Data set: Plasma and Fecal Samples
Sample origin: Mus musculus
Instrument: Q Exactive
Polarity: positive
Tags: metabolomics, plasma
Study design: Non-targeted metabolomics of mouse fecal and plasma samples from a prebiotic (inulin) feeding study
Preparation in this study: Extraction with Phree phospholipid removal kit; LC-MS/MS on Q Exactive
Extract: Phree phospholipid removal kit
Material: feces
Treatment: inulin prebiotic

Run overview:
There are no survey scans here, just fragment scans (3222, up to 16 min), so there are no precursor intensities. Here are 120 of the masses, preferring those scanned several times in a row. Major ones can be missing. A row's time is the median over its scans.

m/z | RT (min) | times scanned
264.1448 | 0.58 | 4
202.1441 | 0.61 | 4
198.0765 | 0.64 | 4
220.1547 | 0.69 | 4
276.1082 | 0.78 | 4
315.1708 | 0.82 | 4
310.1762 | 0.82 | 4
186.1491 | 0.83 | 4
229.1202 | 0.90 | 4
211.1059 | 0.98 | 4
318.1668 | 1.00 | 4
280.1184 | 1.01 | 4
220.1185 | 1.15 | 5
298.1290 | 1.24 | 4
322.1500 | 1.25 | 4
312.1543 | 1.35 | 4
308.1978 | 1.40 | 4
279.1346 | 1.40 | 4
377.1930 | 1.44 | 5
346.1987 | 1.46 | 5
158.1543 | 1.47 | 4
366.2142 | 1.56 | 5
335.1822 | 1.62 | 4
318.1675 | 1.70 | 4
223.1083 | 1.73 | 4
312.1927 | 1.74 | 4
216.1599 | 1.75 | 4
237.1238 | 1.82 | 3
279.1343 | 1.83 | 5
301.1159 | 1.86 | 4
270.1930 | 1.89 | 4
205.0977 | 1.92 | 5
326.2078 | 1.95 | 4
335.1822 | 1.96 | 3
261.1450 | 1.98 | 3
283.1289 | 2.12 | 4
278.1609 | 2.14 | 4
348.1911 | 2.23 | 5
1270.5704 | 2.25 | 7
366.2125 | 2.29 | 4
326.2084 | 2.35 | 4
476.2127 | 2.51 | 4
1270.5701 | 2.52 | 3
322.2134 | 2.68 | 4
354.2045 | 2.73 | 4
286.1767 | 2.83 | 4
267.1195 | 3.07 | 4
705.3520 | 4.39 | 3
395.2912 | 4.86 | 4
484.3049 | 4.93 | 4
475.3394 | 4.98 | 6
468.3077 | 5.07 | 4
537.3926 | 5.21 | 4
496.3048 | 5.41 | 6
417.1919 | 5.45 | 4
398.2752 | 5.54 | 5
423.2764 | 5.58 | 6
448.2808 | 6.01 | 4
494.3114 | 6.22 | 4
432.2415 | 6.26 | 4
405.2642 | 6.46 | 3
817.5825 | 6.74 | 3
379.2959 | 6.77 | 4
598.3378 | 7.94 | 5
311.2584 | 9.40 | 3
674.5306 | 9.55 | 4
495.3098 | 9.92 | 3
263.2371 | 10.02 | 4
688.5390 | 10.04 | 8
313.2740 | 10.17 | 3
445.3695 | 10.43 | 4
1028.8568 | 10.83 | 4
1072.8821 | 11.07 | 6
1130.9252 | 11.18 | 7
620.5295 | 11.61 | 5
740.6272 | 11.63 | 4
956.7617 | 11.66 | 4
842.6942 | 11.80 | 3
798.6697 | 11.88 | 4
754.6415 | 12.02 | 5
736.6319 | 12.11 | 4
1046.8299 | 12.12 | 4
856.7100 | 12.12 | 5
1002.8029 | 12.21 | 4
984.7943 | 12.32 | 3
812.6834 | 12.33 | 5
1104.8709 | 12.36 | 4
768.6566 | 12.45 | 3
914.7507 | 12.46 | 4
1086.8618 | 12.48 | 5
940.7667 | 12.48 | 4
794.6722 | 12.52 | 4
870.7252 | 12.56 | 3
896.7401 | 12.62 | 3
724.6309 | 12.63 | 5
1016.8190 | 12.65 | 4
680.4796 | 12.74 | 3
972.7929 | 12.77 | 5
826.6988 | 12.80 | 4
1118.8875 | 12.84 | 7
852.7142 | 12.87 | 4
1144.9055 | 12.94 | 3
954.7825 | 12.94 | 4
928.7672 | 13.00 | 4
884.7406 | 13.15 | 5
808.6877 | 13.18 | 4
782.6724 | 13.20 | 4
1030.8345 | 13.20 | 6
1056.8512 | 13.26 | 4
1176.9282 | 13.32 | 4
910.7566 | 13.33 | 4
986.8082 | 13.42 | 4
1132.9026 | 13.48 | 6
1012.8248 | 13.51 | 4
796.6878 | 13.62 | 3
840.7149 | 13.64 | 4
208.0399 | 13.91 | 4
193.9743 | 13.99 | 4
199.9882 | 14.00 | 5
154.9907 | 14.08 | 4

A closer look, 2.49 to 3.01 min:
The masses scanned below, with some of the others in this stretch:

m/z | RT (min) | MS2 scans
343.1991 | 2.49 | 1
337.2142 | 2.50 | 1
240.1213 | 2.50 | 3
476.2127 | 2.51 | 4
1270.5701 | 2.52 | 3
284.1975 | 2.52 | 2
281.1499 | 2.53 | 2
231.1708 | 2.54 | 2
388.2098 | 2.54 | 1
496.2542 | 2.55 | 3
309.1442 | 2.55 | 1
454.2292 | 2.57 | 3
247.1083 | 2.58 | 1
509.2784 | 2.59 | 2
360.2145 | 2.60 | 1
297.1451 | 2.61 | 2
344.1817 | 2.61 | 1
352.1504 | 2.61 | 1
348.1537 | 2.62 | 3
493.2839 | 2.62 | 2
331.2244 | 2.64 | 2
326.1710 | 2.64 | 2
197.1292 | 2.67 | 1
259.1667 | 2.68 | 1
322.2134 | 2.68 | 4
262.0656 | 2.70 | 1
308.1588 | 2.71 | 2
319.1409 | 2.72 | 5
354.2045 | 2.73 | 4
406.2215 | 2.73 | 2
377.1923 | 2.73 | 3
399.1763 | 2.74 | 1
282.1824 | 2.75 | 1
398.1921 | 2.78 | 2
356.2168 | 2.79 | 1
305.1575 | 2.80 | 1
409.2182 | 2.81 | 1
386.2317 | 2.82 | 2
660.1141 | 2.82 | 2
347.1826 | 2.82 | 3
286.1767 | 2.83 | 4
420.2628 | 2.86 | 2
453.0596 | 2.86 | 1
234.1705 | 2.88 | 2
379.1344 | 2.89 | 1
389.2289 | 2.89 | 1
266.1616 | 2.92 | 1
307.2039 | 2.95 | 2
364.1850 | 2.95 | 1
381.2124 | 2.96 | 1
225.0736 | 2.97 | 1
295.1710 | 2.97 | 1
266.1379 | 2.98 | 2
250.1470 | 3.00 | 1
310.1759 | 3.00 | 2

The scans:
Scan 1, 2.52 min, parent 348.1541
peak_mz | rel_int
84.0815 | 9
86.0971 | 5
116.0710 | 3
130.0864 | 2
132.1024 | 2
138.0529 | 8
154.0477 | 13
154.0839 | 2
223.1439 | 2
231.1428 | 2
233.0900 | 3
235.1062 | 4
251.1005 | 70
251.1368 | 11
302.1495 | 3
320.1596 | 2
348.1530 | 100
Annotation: Ion C15H23N3NaO5+, likely [M+Na]+ of C15H23N3O5; structure open. (p = 0.94).
Fragment ions:
- 84.0815 = C5H10N+
- 86.0971 = C5H12N+
- 138.0529 = C5H9NNaO2+
- 154.0477 = C5H9NNaO3+ (loss of C10H14N2O2)
- 233.0900 = C10H14N2NaO3+ (loss of C5H9NO2)
- 235.1062 = C10H16N2NaO3+ (loss of C5H7NO2)
- 251.1005 = C10H16N2NaO4+ (loss of C5H7NO)
- 251.1368 = C11H20N2NaO3+ (loss of C4H3NO2)
- 302.1495 = C14H21N3NaO3+ (loss of CH2O2)
- 348.1530 = C15H23N3NaO5+ (precursor)
Structure candidates for C15H23N3O5 [M+Na]+, most likely first:
- O=C(O)C1CCCN1C(=O)C1CCCN1C(=O)C1CC(O)CN1 (0.20)
- CC(=O)NC(C)C(=O)N1CCCC1C(=O)N1CCCC1C(=O)O (in silico) (0.09)
- something else (0.71)

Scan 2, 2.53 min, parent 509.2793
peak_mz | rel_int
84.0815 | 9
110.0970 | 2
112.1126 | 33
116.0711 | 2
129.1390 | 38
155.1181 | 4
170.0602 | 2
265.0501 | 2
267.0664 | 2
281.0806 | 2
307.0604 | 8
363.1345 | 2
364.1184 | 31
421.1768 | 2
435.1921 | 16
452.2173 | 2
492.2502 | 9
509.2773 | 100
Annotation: Ion C28H37N4O5+, likely [M+H]+ of C28H36N4O5; structure open. A better scan would help confirm this. (p = 0.73).
Fragment ions:
- 84.0815 = C5H10N+
- 110.0970 = C7H12N+
- 112.1126 = C7H14N+
- 116.0711 = C5H10NO2+
- 129.1390 = C7H17N2+
- 155.1181 = C8H15N2O+
- 170.0602 = C11H8NO+
- 265.0501 = C16H9O4+
- 281.0806 = C17H13O4+
- 307.0604 = C18H11O5+
- 363.1345 = C21H19N2O4+ (loss of C7H18N2O)
- 364.1184 = C21H18NO5+ (loss of C7H19N3)
- 421.1768 = C24H25N2O5+ (loss of C4H12N2)
- 435.1921 = C25H27N2O5+ (loss of C3H10N2)
- 452.2173 = C25H30N3O5+ (loss of C3H7N)
- 492.2502 = C28H34N3O5+ (loss of NH3)
- 509.2773 = C28H37N4O5+ (precursor)

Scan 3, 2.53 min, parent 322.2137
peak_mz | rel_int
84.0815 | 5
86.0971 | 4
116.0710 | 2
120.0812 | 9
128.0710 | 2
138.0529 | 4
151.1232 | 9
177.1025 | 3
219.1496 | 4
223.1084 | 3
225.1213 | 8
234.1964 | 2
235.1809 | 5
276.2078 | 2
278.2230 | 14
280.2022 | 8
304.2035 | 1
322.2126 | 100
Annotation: Ion formula probably C17H28N3O3+. A better scan would help confirm this. (p = 0.74).
Fragment ions:
- 84.0815 = C5H10N+
- 86.0971 = C5H12N+
- 116.0710 = C5H10NO2+
- 120.0812 = C8H10N+
- 128.0710 = C6H10NO2+ (loss of C11H18N2O)
- 151.1232 = C9H15N2+ (loss of C8H13NO3)
- 177.1025 = C10H13N2O+ (loss of C7H15NO2)
- 219.1496 = C13H19N2O+ (loss of C4H9NO2)
- 223.1084 = C11H15N2O3+ (loss of C6H13N)
- 234.1964 = C14H24N3+ (loss of C3H4O3)
- 235.1809 = C14H23N2O+ (loss of C3H5NO2)
- 276.2078 = C16H26N3O+ (loss of CH2O2)
- 278.2230 = C16H28N3O+ (loss of CO2)
- 280.2022 = C15H26N3O2+ (loss of C2H2O)
- 304.2035 = C17H26N3O2+ (loss of H2O)
- 322.2126 = C17H28N3O3+ (precursor)
Structure candidates for C17H27N3O3 [M+H]+, most likely first:
- CC(=O)NC(CCCCNCCCCc1cccnc1)C(=O)O (in silico) (0.10)
- something else (0.90)

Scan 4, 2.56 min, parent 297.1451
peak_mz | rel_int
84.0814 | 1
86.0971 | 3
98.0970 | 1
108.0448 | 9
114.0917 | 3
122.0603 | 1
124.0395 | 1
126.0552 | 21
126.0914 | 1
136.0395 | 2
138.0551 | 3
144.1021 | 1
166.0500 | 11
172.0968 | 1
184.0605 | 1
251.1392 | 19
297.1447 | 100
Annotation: Ion C14H21N2O5+, likely [M+H]+ of C14H20N2O5; structure open. (p = 0.95).
Fragment ions:
- 84.0814 = C5H10N+
- 86.0971 = C5H12N+
- 108.0448 = C6H6NO+ (loss of C8H15NO4)
- 114.0917 = C6H12NO+ (loss of C8H9NO4)
- 122.0603 = C7H8NO+ (loss of C7H13NO4)
- 124.0395 = C6H6NO2+ (loss of C8H15NO3)
- 126.0552 = C6H8NO2+ (loss of C8H13NO3)
- 136.0395 = C7H6NO2+ (loss of C7H15NO3)
- 138.0551 = C7H8NO2+ (loss of C7H13NO3)
- 144.1021 = C7H14NO2+ (loss of C7H7NO3)
- 166.0500 = C8H8NO3+ (loss of C6H13NO2)
- 184.0605 = C8H10NO4+ (loss of C6H11NO)
- 251.1392 = C13H19N2O3+ (loss of CH2O2)
- 297.1447 = C14H21N2O5+ (precursor)

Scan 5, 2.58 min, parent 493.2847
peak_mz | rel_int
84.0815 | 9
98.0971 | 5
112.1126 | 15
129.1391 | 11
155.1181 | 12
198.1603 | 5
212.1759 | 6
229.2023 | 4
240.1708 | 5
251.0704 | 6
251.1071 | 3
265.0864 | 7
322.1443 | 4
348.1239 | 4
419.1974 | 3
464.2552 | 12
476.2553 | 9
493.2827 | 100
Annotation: Fragments with one fitting formula: 129.1391 C7H17N2+, 112.1126 C7H14N+, 98.0971 C6H12N+, 84.0815 C5H10N+. Often a marker: 84.0815 (lysine or pipecolate immonium); isomers are possible. Ranked ion formulas (unconfirmed): C21H37N10O2S+ 0.21.

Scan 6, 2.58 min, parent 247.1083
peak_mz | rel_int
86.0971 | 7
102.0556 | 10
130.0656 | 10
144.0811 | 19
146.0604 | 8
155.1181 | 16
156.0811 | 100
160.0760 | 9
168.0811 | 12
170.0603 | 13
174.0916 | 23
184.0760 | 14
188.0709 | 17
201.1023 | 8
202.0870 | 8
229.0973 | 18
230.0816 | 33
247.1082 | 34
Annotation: Ion C13H15N2O3+, likely [M+H]+ of C13H14N2O3; structure open. (p = 0.92).
Fragment ions:
- 102.0556 = C4H8NO2+ (loss of C9H7NO)
- 130.0656 = C9H8N+ (loss of C4H7NO3)
- 144.0811 = C10H10N+ (loss of C3H5NO3)
- 146.0604 = C9H8NO+ (loss of C4H7NO2)
- 156.0811 = C11H10N+ (loss of C2H5NO3)
- 160.0760 = C10H10NO+ (loss of C3H5NO2)
- 168.0811 = C12H10N+ (loss of CH5NO3)
- 170.0603 = C11H8NO+ (loss of C2H7NO2)
- 174.0916 = C11H12NO+ (loss of C2H3NO2)
- 184.0760 = C12H10NO+ (loss of CH5NO2)
- 188.0709 = C11H10NO2+ (loss of C2H5NO)
- 201.1023 = C12H13N2O+ (loss of CH2O2)
- 202.0870 = C12H12NO2+ (loss of CH3NO)
- 229.0973 = C13H13N2O2+ (loss of H2O)
- 230.0816 = C13H12NO3+ (loss of NH3)
- 247.1082 = C13H15N2O3+ (precursor)
Structure candidates for C13H14N2O3 [M+H]+, most likely first:
- O=C(O)C1Cc2c([nH]c3ccccc23)C(CO)N1 (0.43)
- 2-amino-5-(1H-indol-3-yl)-4-oxopentanoic acid, NC(CC(=O)Cc1c[nH]c2ccccc12)C(=O)O (0.04)
- something else (0.53)

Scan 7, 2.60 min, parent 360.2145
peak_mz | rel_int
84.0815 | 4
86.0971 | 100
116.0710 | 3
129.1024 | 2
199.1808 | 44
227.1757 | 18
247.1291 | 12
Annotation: Ion C16H30N3O6+, likely [M+H]+ of C16H29N3O6; structure open. (p = 0.99).
Fragment ions:
- 84.0815 = C5H10N+
- 86.0971 = C5H12N+
- 199.1808 = C11H23N2O+ (loss of C5H7NO5)
- 227.1757 = C12H23N2O2+ (loss of C4H7NO4)
- 247.1291 = C10H19N2O5+ (loss of C6H11NO)
Structure candidates for C16H29N3O6 [M+H]+, most likely first:
- Ile-Ile-Asp, CCC(C)C(N)C(=O)NC(C(=O)NC(CC(=O)O)C(=O)O)C(C)CC (0.11)
- Ile-Leu-Asp, CCC(C)C(N)C(=O)NC(CC(C)C)C(=O)NC(CC(=O)O)C(=O)O (0.09)
- Leu-Ile-Asp, CCC(C)C(NC(=O)C(N)CC(C)C)C(=O)NC(CC(=O)O)C(=O)O (0.08)
- Leu-Leu-Asp, CC(C)CC(N)C(=O)NC(CC(C)C)C(=O)NC(CC(=O)O)C(=O)O (0.06)
- something else (0.66)

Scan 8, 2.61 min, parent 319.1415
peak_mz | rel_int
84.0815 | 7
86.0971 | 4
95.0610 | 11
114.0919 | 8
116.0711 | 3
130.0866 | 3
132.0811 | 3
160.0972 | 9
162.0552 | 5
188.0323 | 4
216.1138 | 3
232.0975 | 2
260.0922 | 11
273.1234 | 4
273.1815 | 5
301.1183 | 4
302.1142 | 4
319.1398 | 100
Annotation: Reads as metal adduct ion. (p = 0.54)

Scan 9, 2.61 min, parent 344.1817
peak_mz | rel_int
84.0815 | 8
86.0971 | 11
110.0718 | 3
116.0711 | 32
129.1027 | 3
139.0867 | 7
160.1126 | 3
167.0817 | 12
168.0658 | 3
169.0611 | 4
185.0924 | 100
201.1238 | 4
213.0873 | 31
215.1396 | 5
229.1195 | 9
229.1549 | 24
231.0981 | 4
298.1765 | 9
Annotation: Ion C15H26N3O6+, likely [M+H]+ of C15H25N3O6; structure open. (p = 0.91).
Fragment ions:
- 84.0815 = C5H10N+
- 86.0971 = C5H12N+
- 116.0711 = C5H10NO2+
- 139.0867 = C7H11N2O+
- 167.0817 = C8H11N2O2+ (loss of C7H15NO4)
- 185.0924 = C8H13N2O3+ (loss of C7H13NO3)
- 213.0873 = C9H13N2O4+ (loss of C6H13NO2)
- 215.1396 = C10H19N2O3+ (loss of C5H7NO3)
- 229.1195 = C10H17N2O4+ (loss of C5H9NO2)
- 229.1549 = C11H21N2O3+ (loss of C4H5NO3)
- 298.1765 = C14H24N3O4+ (loss of CH2O2)

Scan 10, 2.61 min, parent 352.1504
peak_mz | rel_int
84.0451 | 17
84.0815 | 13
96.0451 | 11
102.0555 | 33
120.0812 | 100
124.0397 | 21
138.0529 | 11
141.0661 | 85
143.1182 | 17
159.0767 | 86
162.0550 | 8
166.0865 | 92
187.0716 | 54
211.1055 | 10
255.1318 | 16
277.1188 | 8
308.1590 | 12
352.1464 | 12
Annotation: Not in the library, but it fragments like Glu-Val-Phe (CC(C)C(NC(=O)C(N)CCC(=O)O)C(=O)NC(Cc1ccccc1)C(=O)O) offset by -42.0470 = -C3H6. Likely C16H21N3O6, observed as [M+H]+. The link is tentative.
Fragment ions:
- 84.0451 = C4H6NO+
- 84.0815 = C5H10N+
- 96.0451 = C5H6NO+
- 102.0555 = C4H8NO2+
- 120.0812 = C8H10N+
- 124.0397 = C6H6NO2+
- 141.0661 = C6H9N2O2+
- 143.1182 = C7H15N2O+
- 159.0767 = C6H11N2O3+ (loss of C10H11NO3)
- 166.0865 = C9H12NO2+ (loss of C7H10N2O4)
- 187.0716 = C7H11N2O4+ (loss of C9H11NO2)

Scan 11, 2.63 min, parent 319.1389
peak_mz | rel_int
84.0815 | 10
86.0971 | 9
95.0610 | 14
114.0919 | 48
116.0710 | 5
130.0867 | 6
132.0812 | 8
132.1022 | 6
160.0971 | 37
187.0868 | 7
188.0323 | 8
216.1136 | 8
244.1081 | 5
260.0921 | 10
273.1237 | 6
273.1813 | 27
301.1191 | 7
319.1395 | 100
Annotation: Ion C15H19N4O4+, likely [M+H]+ of C15H18N4O4; structure open. A better scan would help confirm this. (p = 0.74).
Fragment ions:
- 84.0815 = C5H10N+
- 86.0971 = C5H12N+
- 95.0610 = C5H7N2+
- 114.0919 = C6H12NO+
- 116.0710 = C5H10NO2+
- 130.0867 = C6H12NO2+ (loss of C9H7N3O2)
- 132.0812 = C9H10N+ (loss of C6H9N3O4)
- 132.1022 = C6H14NO2+ (loss of C9H5N3O2)
- 160.0971 = C7H14NO3+ (loss of C8H5N3O)
- 187.0868 = C11H11N2O+ (loss of C4H8N2O3)
- 216.1136 = C12H14N3O+ (loss of C3H5NO3)
- 244.1081 = C13H14N3O2+ (loss of C2H5NO2)
- 260.0921 = C14H14NO4+ (loss of CH5N3)
- 319.1395 = C15H19N4O4+ (precursor)
Structure candidates for C15H18N4O4 [M+H]+, most likely first:
- Asn-Trp, NC(=O)CC(N)C(=O)NC(Cc1c[nH]c2ccccc12)C(=O)O (0.36)
- something else (0.64)

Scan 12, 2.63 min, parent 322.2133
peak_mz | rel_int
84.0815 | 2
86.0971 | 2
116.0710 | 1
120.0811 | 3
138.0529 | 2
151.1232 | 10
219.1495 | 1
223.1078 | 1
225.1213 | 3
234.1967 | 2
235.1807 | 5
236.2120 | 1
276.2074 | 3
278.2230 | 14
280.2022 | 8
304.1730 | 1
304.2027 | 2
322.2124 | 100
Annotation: Ion formula probably C17H28N3O3+. A better scan would help confirm this. (p = 0.76).
Fragment ions:
- 84.0815 = C5H10N+
- 86.0971 = C5H12N+
- 116.0710 = C5H10NO2+
- 120.0811 = C8H10N+
- 151.1232 = C9H15N2+ (loss of C8H13NO3)
- 219.1495 = C13H19N2O+ (loss of C4H9NO2)
- 223.1078 = C11H15N2O3+ (loss of C6H13N)
- 234.1967 = C14H24N3+ (loss of C3H4O3)
- 235.1807 = C14H23N2O+ (loss of C3H5NO2)
- 236.2120 = C14H26N3+ (loss of C3H2O3)
- 276.2074 = C16H26N3O+ (loss of CH2O2)
- 278.2230 = C16H28N3O+ (loss of CO2)
- 280.2022 = C15H26N3O2+ (loss of C2H2O)
- 304.2027 = C17H26N3O2+ (loss of H2O)
- 322.2124 = C17H28N3O3+ (precursor)
Structure candidates for C17H27N3O3 [M+H]+, most likely first:
- CC(=O)NC(CCCCNCCCCc1cccnc1)C(=O)O (in silico) (0.12)
- something else (0.88)

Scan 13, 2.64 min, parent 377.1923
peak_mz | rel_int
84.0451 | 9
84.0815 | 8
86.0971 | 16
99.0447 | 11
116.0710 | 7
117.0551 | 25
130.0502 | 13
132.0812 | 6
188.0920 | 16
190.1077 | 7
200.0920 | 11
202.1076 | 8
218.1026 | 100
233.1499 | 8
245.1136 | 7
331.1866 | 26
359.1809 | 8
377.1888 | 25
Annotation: Ion C16H29N2O8+, likely [M+H]+ of C16H28N2O8; structure open. (p = 0.96).
Fragment ions:
- 84.0451 = C4H6NO+
- 84.0815 = C5H10N+
- 86.0971 = C5H12N+
- 99.0447 = C5H7O2+
- 116.0710 = C5H10NO2+
- 117.0551 = C5H9O3+
- 130.0502 = C5H8NO3+
- 132.0812 = C9H10N+
- 188.0920 = C8H14NO4+ (loss of C8H15NO4)
- 190.1077 = C8H16NO4+ (loss of C8H13NO4)
- 200.0920 = C9H14NO4+ (loss of C7H15NO4)
- 202.1076 = C9H16NO4+ (loss of C7H13NO4)
- 218.1026 = C9H16NO5+ (loss of C7H13NO3)
- 233.1499 = C10H21N2O4+ (loss of C6H8O4)
- 245.1136 = C10H17N2O5+ (loss of C6H12O3)
- 331.1866 = C15H27N2O6+ (loss of CH2O2)
- 359.1809 = C16H27N2O7+ (loss of H2O)
- 377.1888 = C16H29N2O8+ (precursor)

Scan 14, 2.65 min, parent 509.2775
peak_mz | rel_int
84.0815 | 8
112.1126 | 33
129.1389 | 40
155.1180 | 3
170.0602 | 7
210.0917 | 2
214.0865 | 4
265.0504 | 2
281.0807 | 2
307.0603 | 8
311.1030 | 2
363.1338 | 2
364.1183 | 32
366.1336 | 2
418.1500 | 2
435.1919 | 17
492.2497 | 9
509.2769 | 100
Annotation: Ion C28H37N4O5+, likely [M+H]+ of C28H36N4O5; structure open. (p = 0.96).
Fragment ions:
- 84.0815 = C5H10N+
- 112.1126 = C7H14N+
- 129.1389 = C7H17N2+
- 155.1180 = C8H15N2O+
- 170.0602 = C11H8NO+
- 210.0917 = C14H12NO+
- 214.0865 = C13H12NO2+
- 281.0807 = C17H13O4+
- 307.0603 = C18H11O5+
- 311.1030 = C17H15N2O4+ (loss of C11H22N2O)
- 363.1338 = C21H19N2O4+ (loss of C7H18N2O)
- 364.1183 = C21H18NO5+ (loss of C7H19N3)
- 366.1336 = C21H20NO5+ (loss of C7H17N3)
- 435.1919 = C25H27N2O5+ (loss of C3H10N2)
- 492.2497 = C28H34N3O5+ (loss of NH3)
- 509.2769 = C28H37N4O5+ (precursor)

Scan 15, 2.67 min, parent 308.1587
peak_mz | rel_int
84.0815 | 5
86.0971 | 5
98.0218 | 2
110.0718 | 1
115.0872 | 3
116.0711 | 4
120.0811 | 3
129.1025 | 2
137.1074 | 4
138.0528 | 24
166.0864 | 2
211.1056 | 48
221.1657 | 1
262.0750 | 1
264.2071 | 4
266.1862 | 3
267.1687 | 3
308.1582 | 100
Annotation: Ion C13H23N3NaO4+, likely [M+Na]+ of C13H23N3O4; structure open. (p = 0.90).
Fragment ions:
- 84.0815 = C5H10N+
- 86.0971 = C5H12N+
- 98.0218 = C2H5NNaO2+
- 115.0872 = C5H11N2O+ (loss of C8H12NNaO3)
- 116.0711 = C5H10NO2+ (loss of C8H13N2NaO2)
- 120.0811 = C8H10N+ (loss of C5H13N2NaO4)
- 129.1025 = C6H13N2O+ (loss of C7H10NNaO3)
- 137.1074 = C8H13N2+ (loss of C5H10NNaO4)
- 138.0528 = C5H9NNaO2+ (loss of C8H14N2O2)
- 166.0864 = C9H12NO2+ (loss of C4H11N2NaO2)
- 211.1056 = C8H16N2NaO3+ (loss of C5H7NO)
- 308.1582 = C13H23N3NaO4+ (precursor)

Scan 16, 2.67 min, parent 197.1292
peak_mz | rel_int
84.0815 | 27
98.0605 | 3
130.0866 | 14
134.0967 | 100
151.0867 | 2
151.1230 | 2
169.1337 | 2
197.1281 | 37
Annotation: Composition C10H17N2O2+; not identified further. May be an in-source fragment. (p = 1.00).
Fragment ions:
- 84.0815 = C5H10N+ (loss of C5H7NO2)
- 130.0866 = C6H12NO2+ (loss of C4H5N)
- 134.0967 = C9H12N+ (loss of CH5NO2)
- 197.1281 = C10H17N2O2+ (precursor)

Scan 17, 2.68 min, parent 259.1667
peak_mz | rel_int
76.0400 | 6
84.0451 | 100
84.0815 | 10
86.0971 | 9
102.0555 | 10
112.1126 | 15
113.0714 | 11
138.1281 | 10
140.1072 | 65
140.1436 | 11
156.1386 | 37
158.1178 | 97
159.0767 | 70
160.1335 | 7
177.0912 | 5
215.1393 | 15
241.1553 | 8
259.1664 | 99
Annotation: Ion C12H23N2O4+, likely [M+H]+ of C12H22N2O4; structure open. (p = 0.92).
Fragment ions:
- 76.0400 = C2H6NO2+ (loss of C10H17NO2)
- 84.0451 = C4H6NO+ (loss of C8H17NO3)
- 84.0815 = C5H10N+ (loss of C7H13NO4)
- 86.0971 = C5H12N+ (loss of C7H11NO4)
- 102.0555 = C4H8NO2+ (loss of C8H15NO2)
- 112.1126 = C7H14N+ (loss of C5H9NO4)
- 113.0714 = C5H9N2O+ (loss of C7H14O3)
- 138.1281 = C9H16N+ (loss of C3H7NO4)
- 140.1072 = C8H14NO+ (loss of C4H9NO3)
- 140.1436 = C9H18N+ (loss of C3H5NO4)
- 156.1386 = C9H18NO+ (loss of C3H5NO3)
- 158.1178 = C8H16NO2+ (loss of C4H7NO2)
- 159.0767 = C6H11N2O3+ (loss of C6H12O)
- 160.1335 = C8H18NO2+ (loss of C4H5NO2)
- 177.0912 = C11H13O2+
- 215.1393 = C10H19N2O3+ (loss of C2H4O)
- 241.1553 = C12H21N2O3+ (loss of H2O)
- 259.1664 = C12H23N2O4+ (precursor)

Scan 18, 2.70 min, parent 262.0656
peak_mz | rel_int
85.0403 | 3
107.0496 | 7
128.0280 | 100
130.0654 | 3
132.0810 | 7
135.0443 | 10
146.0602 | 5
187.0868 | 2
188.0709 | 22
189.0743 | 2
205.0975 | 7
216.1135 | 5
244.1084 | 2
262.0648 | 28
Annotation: Fragments with one fitting formula: 132.0810 C9H10N+, 107.0496 C7H7O+. Ranked ion formulas (unconfirmed): C12H12N3O2S+ 0.16.

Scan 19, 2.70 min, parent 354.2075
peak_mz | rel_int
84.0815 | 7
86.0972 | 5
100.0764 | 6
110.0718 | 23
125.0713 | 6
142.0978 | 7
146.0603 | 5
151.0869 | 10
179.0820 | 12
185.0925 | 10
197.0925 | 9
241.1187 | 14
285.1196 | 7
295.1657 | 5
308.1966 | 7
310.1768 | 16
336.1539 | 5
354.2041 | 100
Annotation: Fragments with one fitting formula: 151.0869 C8H11N2O+, 142.0978 C6H12N3O+, 125.0713 C6H9N2O+, 100.0764 C5H10NO+, 86.0972 C5H12N+, 84.0815 C5H10N+. Often a marker: 86.0972 (leucine or isoleucine immonium), 84.0815 (lysine or pipecolate immonium); isomers are possible.

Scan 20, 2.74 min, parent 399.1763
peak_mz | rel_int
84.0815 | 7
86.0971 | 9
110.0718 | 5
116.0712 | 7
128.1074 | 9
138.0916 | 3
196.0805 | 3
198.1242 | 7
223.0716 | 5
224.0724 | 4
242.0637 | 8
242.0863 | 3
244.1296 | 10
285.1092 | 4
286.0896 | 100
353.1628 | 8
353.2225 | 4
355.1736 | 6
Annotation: Fragments with one fitting formula: 128.1074 C7H14NO+, 116.0712 C5H10NO2+, 86.0971 C5H12N+, 84.0815 C5H10N+.

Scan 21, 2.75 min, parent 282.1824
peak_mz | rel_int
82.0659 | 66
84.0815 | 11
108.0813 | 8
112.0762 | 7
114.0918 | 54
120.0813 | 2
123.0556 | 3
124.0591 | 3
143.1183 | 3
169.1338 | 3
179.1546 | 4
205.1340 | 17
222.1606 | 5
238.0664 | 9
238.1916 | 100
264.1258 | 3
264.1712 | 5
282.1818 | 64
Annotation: Ranked ion formulas (unconfirmed): C14H24N3O3+ 0.66. If right, neutral C14H23N3O3, [M+H]+. Assuming C14H24N3O3+: peaks explained: 264.1712 C14H22N3O2+, 238.1916 C13H24N3O+, 222.1606 C12H20N3O+, 205.1340 C12H17N2O+, 114.0918 C6H12NO+, 112.0762 C6H10NO+, 108.0813 C7H10N+, 84.0815 C5H10N+, 82.0659 C5H8N+.

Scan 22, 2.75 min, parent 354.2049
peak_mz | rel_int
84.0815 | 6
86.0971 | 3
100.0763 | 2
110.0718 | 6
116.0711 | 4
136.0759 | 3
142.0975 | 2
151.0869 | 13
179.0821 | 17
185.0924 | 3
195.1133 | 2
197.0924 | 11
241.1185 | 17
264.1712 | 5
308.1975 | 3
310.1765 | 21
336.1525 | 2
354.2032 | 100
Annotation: Ion formula probably C17H28N3O5+. (p = 0.78).
Fragment ions:
- 84.0815 = C5H10N+
- 86.0971 = C5H12N+
- 100.0763 = C5H10NO+
- 110.0718 = C5H8N3+
- 116.0711 = C5H10NO2+
- 136.0759 = C8H10NO+
- 142.0975 = C6H12N3O+
- 151.0869 = C8H11N2O+
- 179.0821 = C9H11N2O2+ (loss of C8H17NO3)
- 185.0924 = C8H13N2O3+ (loss of C9H15NO2)
- 195.1133 = C10H15N2O2+ (loss of C7H13NO3)
- 197.0924 = C9H13N2O3+ (loss of C8H15NO2)
- 241.1185 = C11H17N2O4+ (loss of C6H11NO)
- 264.1712 = C14H22N3O2+ (loss of C3H6O3)
- 308.1975 = C16H26N3O3+ (loss of CH2O2)
- 310.1765 = C15H24N3O4+ (loss of C2H4O)
- 354.2032 = C17H28N3O5+ (precursor)

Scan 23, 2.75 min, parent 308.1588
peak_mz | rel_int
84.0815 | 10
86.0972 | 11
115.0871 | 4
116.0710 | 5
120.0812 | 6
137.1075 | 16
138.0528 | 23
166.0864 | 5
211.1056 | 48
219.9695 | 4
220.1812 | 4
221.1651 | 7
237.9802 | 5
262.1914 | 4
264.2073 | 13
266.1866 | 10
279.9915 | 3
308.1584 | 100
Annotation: Ion C13H23N3NaO4+, likely [M+Na]+ of C13H23N3O4; structure open. (p = 0.87).
Fragment ions:
- 84.0815 = C5H10N+
- 86.0972 = C5H12N+
- 115.0871 = C5H11N2O+ (loss of C8H12NNaO3)
- 116.0710 = C5H10NO2+ (loss of C8H13N2NaO2)
- 120.0812 = C8H10N+ (loss of C5H13N2NaO4)
- 137.1075 = C8H13N2+ (loss of C5H10NNaO4)
- 138.0528 = C5H9NNaO2+ (loss of C8H14N2O2)
- 166.0864 = C9H12NO2+ (loss of C4H11N2NaO2)
- 211.1056 = C8H16N2NaO3+ (loss of C5H7NO)
- 221.1651 = C13H21N2O+ (loss of H2NNaO3)
- 308.1584 = C13H23N3NaO4+ (precursor)

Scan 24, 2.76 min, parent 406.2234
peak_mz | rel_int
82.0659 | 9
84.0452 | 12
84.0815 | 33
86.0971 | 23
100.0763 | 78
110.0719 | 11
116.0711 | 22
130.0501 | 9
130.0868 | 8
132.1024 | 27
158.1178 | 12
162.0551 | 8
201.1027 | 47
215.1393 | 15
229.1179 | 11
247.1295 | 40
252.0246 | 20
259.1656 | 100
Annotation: Fragments with one fitting formula: 132.1024 C6H14NO2+, 130.0868 C6H12NO2+, 130.0501 C5H8NO3+, 116.0711 C5H10NO2+, 100.0763 C5H10NO+, 86.0971 C5H12N+, 84.0815 C5H10N+, 84.0452 C4H6NO+, 82.0659 C5H8N+. Often a marker: 86.0971 (leucine or isoleucine immonium), 84.0815 (lysine or pipecolate immonium); isomers are possible.

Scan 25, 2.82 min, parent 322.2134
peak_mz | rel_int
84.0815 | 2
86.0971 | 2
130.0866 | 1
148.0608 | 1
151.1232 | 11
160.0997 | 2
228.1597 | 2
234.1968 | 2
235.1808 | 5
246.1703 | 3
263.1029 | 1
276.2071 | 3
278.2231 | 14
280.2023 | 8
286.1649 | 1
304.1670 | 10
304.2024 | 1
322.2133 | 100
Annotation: Ion formula probably C17H28N3O3+. A better scan would help confirm this. (p = 0.76).
Fragment ions:
- 84.0815 = C5H10N+
- 86.0971 = C5H12N+
- 130.0866 = C6H12NO2+ (loss of C11H16N2O)
- 151.1232 = C9H15N2+ (loss of C8H13NO3)
- 160.0997 = C10H12N2+•
- 228.1597 = C12H22NO3+ (loss of C5H6N2)
- 234.1968 = C14H24N3+ (loss of C3H4O3)
- 235.1808 = C14H23N2O+ (loss of C3H5NO2)
- 276.2071 = C16H26N3O+ (loss of CH2O2)
- 278.2231 = C16H28N3O+ (loss of CO2)
- 280.2023 = C15H26N3O2+ (loss of C2H2O)
- 304.2024 = C17H26N3O2+ (loss of H2O)
- 322.2133 = C17H28N3O3+ (precursor)
Structure candidates for C17H27N3O3 [M+H]+, most likely first:
- CC(=O)NC(CCCCNCCCCc1cccnc1)C(=O)O (in silico) (0.12)
- something else (0.88)

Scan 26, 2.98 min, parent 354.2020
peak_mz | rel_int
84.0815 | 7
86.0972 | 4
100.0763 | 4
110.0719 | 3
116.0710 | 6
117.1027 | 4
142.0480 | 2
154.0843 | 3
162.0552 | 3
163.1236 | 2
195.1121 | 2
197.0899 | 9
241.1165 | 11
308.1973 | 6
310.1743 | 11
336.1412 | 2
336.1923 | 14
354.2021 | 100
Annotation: Ion formula probably C15H29N3NaO5+. (p = 0.64).
Fragment ions:
- 84.0815 = C5H10N+
- 86.0972 = C5H12N+
- 100.0763 = C5H10NO+
- 110.0719 = C5H8N3+
- 116.0710 = C5H10NO2+
- 117.1027 = C5H13N2O+
- 142.0480 = C4H9NNaO3+
- 154.0843 = C6H13NNaO2+
- 162.0552 = C9H8NO2+
- 163.1236 = C10H15N2+
- 197.0899 = C7H14N2NaO3+ (loss of C8H15NO2)
- 241.1165 = C9H18N2NaO4+ (loss of C6H11NO)
- 310.1743 = C13H25N3NaO4+ (loss of C2H4O)
- 354.2021 = C15H29N3NaO5+ (precursor)

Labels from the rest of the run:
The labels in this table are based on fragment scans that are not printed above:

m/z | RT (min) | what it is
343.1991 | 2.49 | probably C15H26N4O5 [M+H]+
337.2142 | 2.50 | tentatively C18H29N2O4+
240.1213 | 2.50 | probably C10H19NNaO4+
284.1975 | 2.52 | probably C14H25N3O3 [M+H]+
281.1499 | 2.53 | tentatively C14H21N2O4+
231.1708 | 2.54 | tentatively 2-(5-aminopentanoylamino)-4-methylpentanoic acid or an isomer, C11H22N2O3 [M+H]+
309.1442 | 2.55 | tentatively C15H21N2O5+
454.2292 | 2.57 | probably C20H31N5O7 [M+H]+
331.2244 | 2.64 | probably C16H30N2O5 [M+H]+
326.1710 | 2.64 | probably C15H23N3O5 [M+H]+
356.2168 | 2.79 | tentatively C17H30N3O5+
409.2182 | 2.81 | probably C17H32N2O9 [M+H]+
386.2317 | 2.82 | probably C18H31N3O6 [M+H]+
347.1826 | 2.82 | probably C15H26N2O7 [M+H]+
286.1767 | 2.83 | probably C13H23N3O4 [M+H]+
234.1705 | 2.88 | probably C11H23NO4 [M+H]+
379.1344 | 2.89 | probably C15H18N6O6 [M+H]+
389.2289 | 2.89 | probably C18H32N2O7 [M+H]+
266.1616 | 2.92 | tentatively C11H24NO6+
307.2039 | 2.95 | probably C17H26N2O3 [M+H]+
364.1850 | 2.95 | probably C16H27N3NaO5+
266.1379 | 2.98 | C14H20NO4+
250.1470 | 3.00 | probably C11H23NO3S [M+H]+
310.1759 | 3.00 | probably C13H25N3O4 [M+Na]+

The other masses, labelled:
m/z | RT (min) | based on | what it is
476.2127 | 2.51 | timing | probably [M+Na]+ of the molecule that gives 454.2292 (C20H31N5O7)
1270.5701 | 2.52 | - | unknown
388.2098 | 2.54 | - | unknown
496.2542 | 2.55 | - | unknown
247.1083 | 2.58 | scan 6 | probably C13H14N2O3 [M+H]+
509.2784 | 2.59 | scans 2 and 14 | probably C28H36N4O5 [M+H]+
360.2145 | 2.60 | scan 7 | probably C16H29N3O6 [M+H]+
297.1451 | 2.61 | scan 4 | probably C14H20N2O5 [M+H]+
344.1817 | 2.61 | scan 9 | probably C15H25N3O6 [M+H]+
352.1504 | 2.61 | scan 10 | probably C16H21N3O6 [M+H]+
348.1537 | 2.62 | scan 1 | probably C15H23N3O5 [M+Na]+
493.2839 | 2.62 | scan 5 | unknown
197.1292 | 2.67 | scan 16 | C10H17N2O2+
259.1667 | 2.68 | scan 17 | probably C12H22N2O4 [M+H]+
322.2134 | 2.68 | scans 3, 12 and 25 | tentatively C17H28N3O3+
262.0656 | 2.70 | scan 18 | unknown
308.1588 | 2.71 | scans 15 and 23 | probably C13H23N3O4 [M+Na]+
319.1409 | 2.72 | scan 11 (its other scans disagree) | probably C15H18N4O4 [M+H]+
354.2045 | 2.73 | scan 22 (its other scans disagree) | tentatively C17H28N3O5+
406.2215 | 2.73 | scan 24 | unknown
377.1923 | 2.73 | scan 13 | probably C16H28N2O8 [M+H]+
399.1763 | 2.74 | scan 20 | unknown
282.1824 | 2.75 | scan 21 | unknown
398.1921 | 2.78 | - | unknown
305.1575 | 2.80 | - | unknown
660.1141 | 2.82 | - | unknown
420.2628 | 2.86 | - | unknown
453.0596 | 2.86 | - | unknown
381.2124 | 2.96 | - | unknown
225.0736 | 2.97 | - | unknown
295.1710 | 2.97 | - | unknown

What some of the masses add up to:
- At 2.57 min, 2 masses probably come from one molecule, C20H31N5O7: 454.2292 [M+H]+ and 476.2127 [M+Na]+.